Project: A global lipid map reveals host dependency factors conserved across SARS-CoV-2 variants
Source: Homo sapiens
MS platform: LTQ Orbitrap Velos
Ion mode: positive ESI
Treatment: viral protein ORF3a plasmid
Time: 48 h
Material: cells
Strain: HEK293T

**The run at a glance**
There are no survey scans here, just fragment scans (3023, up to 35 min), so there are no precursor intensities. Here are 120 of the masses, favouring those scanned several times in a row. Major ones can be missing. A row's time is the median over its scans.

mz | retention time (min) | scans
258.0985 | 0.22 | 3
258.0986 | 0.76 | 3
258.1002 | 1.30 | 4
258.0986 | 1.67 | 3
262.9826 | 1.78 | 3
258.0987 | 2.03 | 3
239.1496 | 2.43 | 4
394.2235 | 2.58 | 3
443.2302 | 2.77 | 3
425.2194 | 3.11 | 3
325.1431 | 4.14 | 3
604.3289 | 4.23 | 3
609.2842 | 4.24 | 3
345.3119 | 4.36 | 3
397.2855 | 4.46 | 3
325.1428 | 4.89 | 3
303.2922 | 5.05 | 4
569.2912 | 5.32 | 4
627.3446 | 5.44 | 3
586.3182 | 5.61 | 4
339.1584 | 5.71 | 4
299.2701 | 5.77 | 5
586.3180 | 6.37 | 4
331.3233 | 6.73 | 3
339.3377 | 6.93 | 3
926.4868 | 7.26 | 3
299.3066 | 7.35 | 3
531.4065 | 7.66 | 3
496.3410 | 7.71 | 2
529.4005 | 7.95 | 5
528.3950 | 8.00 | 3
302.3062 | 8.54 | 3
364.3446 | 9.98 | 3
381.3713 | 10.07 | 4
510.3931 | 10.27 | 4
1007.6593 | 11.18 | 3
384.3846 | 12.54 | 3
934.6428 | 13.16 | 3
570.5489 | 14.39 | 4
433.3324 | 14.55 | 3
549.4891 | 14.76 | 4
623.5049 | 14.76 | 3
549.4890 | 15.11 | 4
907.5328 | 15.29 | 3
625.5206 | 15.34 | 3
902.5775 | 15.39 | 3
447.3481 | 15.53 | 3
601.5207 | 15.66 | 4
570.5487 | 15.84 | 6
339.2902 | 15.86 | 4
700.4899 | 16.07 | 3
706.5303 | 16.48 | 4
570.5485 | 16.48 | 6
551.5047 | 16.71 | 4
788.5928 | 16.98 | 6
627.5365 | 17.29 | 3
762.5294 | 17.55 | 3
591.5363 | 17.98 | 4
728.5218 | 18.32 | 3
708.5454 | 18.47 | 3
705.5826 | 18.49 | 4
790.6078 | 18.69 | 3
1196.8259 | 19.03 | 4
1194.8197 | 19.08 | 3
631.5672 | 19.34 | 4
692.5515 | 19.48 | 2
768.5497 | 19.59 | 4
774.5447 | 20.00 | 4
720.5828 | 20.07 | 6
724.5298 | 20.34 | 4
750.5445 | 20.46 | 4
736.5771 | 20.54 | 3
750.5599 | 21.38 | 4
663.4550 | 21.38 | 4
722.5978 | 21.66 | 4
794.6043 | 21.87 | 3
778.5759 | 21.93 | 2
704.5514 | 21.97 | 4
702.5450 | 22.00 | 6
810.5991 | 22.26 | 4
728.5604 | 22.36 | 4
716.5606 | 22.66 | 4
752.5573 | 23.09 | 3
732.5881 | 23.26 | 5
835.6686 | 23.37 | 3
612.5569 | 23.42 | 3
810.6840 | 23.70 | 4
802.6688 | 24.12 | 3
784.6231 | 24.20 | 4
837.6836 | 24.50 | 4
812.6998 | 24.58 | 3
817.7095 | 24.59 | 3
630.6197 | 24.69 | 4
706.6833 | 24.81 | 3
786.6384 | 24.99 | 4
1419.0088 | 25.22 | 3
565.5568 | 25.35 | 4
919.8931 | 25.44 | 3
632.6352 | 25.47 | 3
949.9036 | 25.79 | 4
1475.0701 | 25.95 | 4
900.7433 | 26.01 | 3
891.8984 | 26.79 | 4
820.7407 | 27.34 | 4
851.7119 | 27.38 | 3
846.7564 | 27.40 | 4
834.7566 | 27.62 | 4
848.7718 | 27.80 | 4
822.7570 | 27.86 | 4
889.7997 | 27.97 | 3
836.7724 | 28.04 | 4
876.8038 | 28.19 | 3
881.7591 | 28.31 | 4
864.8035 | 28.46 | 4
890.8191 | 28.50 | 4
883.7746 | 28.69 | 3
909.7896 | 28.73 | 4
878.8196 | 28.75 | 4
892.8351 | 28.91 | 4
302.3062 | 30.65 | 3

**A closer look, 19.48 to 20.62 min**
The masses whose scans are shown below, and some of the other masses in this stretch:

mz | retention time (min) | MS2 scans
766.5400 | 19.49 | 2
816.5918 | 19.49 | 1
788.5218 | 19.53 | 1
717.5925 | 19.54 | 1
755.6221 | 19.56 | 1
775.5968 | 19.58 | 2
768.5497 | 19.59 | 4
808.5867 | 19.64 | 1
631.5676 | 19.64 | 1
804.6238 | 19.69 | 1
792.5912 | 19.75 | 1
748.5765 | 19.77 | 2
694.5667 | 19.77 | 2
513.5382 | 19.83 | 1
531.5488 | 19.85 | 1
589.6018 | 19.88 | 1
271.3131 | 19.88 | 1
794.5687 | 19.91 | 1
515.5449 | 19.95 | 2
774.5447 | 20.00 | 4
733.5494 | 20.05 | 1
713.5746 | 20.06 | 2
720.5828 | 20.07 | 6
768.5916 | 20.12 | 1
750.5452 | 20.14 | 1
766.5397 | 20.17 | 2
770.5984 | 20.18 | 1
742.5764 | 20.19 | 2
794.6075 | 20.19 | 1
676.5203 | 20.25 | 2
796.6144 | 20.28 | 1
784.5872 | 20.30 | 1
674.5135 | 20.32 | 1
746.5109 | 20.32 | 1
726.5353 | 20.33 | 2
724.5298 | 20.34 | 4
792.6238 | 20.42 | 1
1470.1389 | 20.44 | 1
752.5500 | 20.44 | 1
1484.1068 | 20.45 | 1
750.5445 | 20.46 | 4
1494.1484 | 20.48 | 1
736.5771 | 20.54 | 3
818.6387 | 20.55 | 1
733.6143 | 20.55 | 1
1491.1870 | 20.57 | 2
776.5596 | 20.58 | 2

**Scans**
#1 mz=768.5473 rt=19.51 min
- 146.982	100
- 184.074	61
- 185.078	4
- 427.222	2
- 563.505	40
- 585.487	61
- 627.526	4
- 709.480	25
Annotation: Tentative composition C43H77NO8P+. What was isolated is the M+2 isotope of that ion.

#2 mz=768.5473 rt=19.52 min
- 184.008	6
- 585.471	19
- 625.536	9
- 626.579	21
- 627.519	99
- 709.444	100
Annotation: Tentative composition C43H77NO8P+. What was isolated is the M+2 isotope of that ion.

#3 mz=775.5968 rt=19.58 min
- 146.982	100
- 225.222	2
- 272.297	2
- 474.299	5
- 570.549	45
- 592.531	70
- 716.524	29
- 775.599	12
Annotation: The ion is C42H84N2O8P+. Estimated probability 0.90. Class: Glycerophospholipids. A better scan would help confirm this.
Annotated peaks: 775.599 = C42H84N2O8P+ (precursor); 716.524 = C39H75NO8P+; 592.531 = C37H70NO4+; 570.549 = C38H70N2O+•; 474.299 = C24H45NO6P+

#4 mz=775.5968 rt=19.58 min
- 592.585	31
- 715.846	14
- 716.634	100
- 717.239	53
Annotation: Tentative composition C42H84N2O8P+. A better scan would help confirm this.

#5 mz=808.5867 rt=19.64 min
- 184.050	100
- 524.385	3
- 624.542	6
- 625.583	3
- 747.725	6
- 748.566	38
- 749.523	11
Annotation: Tentative composition C46H83NO8P+. A better scan would help confirm this. Estimated probability 0.72.
Annotated peaks: 748.566 = C44H79NO6P+

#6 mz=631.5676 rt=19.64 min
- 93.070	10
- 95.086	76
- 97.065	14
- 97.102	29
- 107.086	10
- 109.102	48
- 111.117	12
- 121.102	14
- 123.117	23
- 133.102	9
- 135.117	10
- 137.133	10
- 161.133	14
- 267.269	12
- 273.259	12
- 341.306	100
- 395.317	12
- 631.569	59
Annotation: C41H75O4+; most likely C41H76O5 as [M+H-H2O]+. No structure assigned. Estimated probability 0.91. Class: Glycerolipids.
Annotated peaks: 631.569 = C41H75O4+ (precursor); 395.317 = C24H43O4+; 341.306 = C21H41O3+; 273.259 = C20H33+; 267.269 = C18H35O+; 161.133 = C12H17+; 137.133 = C10H17+; 135.117 = C10H15+; 133.102 = C10H13+; 123.117 = C9H15+; 121.102 = C9H13+; 111.117 = C8H15+; 109.102 = C8H13+; 107.086 = C8H11+; 97.102 = C7H13+; 97.065 = C6H9O+; 95.086 = C7H11+; 93.070 = C7H9+

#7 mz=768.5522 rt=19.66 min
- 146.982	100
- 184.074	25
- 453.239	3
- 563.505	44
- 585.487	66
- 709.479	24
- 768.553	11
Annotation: C41H80NNaO8P+; most likely C41H80NO8P as [M+Na]+. No structure assigned. Estimated probability 0.74. Class: Glycerophospholipids.
Annotated peaks: 768.553 = C41H80NNaO8P+ (precursor); 709.479 = C38H71NaO8P+; 585.487 = C36H66NaO4+; 563.505 = C36H67O4+; 146.982 = C2H5NaO4P+

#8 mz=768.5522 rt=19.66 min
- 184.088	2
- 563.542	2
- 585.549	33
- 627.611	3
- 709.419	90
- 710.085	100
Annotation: Tentative composition C41H80NNaO8P+. A better scan would help confirm this. Much of the strong signal is not assigned to this ion.

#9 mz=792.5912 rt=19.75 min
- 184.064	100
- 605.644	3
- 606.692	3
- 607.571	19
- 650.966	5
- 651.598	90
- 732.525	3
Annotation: Tentative composition C46H83NO7P+. Estimated probability 0.63.
Annotated peaks: 651.598 = C44H77NO2+•; 607.571 = C42H73NO+•

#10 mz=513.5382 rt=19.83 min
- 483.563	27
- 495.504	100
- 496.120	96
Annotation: Reads as inorganic or metal-containing ion. A better scan would help confirm this. Estimated probability 0.78.

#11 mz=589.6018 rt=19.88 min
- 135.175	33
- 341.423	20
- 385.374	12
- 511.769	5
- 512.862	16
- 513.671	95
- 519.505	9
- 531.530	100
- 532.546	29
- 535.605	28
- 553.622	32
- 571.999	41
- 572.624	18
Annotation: Reads as inorganic or metal-containing ion. Estimated probability 0.65.

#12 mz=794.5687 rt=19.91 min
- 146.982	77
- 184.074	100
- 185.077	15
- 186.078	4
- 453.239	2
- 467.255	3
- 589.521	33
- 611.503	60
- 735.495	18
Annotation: Tentative composition C43H82NNaO8P+. Estimated probability 0.67. Class: Glycerophospholipids.
Annotated peaks: 735.495 = C40H73NaO8P+; 589.521 = C38H69O4+; 146.982 = C2H5NaO4P+

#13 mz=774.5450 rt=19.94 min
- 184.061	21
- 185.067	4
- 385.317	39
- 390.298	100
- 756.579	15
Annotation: Tentative composition C45H77NO7P+. A better scan would help confirm this.

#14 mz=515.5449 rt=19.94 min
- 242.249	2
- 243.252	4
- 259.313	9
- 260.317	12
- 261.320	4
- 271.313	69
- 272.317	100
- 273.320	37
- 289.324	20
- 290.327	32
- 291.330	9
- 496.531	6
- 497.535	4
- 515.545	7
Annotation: Reads as inorganic or metal-containing ion. A better scan would help confirm this. Estimated probability 0.78.

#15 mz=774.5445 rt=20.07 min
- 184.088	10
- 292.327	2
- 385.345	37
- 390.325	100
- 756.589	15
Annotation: Tentative composition C45H77NO7P+. A better scan would help confirm this.

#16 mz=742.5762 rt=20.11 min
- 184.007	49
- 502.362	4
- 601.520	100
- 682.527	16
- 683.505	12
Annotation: Tentative composition C42H81NO7P+. A better scan would help confirm this. Estimated probability 0.81.
Annotated peaks: 683.505 = C39H72O7P+; 601.520 = C39H69O4+

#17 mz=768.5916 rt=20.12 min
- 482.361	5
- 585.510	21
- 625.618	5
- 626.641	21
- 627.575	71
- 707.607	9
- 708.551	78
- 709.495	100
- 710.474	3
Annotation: Tentative composition C44H83NO7P+.

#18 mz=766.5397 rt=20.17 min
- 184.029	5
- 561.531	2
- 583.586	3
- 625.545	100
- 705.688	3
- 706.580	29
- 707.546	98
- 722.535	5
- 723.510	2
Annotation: Tentative composition C43H77NO8P+.

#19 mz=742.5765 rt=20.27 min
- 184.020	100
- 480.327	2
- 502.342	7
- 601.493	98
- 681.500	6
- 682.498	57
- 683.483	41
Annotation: Tentative composition C42H81NO7P+. A better scan would help confirm this.

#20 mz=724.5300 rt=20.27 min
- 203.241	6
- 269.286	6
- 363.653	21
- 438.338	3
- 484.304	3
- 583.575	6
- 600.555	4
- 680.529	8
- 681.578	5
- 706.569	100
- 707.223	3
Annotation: Tentative composition C41H75NO7P+. A better scan would help confirm this. Much of the strong signal is not assigned to this ion.

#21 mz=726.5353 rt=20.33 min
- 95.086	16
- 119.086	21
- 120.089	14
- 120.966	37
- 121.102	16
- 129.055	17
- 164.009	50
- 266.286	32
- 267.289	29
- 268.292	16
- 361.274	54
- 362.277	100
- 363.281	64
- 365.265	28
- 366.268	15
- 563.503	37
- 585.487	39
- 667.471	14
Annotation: Tentative composition C41H75NO7P+. What was isolated is the M+2 isotope of that ion.

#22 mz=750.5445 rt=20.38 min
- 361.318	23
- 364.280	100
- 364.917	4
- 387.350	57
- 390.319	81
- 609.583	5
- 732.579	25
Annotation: Tentative composition C43H77NO7P+. A better scan would help confirm this.

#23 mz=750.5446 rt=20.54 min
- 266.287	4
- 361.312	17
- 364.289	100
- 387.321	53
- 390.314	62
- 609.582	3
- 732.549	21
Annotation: Tentative composition C43H77NO7P+. A better scan would help confirm this.

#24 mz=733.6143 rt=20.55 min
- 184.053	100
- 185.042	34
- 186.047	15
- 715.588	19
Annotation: Tentative composition C41H84N2O6P+. What was isolated is the M+2 isotope of that ion. Estimated probability 0.62.

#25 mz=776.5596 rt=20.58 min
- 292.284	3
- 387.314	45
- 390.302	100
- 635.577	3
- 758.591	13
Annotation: The ion is C45H79NO7P+. Estimated probability 0.96. Class: Glycerophospholipids. A better scan would help confirm this.
Annotated peaks: 390.302 = C24H40NO3+; 387.314 = C25H41NO2+•

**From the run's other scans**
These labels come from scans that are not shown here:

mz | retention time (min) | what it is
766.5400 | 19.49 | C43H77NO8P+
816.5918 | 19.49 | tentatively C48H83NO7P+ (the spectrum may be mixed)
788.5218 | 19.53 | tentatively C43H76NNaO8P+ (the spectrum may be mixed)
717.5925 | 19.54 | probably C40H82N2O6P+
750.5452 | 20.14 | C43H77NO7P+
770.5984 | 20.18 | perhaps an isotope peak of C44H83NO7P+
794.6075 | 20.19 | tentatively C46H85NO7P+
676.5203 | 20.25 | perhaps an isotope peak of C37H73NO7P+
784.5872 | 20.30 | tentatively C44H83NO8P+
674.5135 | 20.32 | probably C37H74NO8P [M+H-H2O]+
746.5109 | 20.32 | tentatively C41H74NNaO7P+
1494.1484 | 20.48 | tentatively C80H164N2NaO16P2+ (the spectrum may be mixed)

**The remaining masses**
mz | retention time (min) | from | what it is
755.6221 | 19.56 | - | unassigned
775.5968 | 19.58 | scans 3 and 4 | probably C42H84N2O8P+
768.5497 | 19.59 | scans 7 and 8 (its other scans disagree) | probably C41H80NO8P [M+Na]+
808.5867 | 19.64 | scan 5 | tentatively C46H83NO8P+
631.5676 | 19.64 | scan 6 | probably C41H76O5 [M+H-H2O]+
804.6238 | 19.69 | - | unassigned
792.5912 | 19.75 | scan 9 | tentatively C46H83NO7P+
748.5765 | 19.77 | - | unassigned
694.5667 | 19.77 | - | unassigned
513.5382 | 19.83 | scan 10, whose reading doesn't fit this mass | unassigned
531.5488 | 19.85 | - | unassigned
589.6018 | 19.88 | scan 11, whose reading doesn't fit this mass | unassigned
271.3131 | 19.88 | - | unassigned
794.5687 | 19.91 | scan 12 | tentatively C43H82NNaO8P+
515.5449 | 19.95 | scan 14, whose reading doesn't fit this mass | unassigned
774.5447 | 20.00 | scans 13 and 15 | tentatively C45H77NO7P+
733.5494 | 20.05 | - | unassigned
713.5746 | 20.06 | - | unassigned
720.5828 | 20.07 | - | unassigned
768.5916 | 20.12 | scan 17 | tentatively C44H83NO7P+
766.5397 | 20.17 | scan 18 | tentatively C43H77NO8P+
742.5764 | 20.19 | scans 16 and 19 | tentatively C42H81NO7P+
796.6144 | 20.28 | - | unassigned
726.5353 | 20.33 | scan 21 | perhaps an isotope peak of C41H75NO7P+
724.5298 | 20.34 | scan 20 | tentatively C41H75NO7P+ (the spectrum may be mixed)
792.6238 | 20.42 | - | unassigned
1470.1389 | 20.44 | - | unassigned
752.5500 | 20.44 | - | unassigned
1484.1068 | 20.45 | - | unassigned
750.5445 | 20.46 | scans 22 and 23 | tentatively C43H77NO7P+
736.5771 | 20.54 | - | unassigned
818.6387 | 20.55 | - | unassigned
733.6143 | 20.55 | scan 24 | perhaps an isotope peak of C41H84N2O6P+
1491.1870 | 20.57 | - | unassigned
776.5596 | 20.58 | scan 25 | probably C45H79NO7P+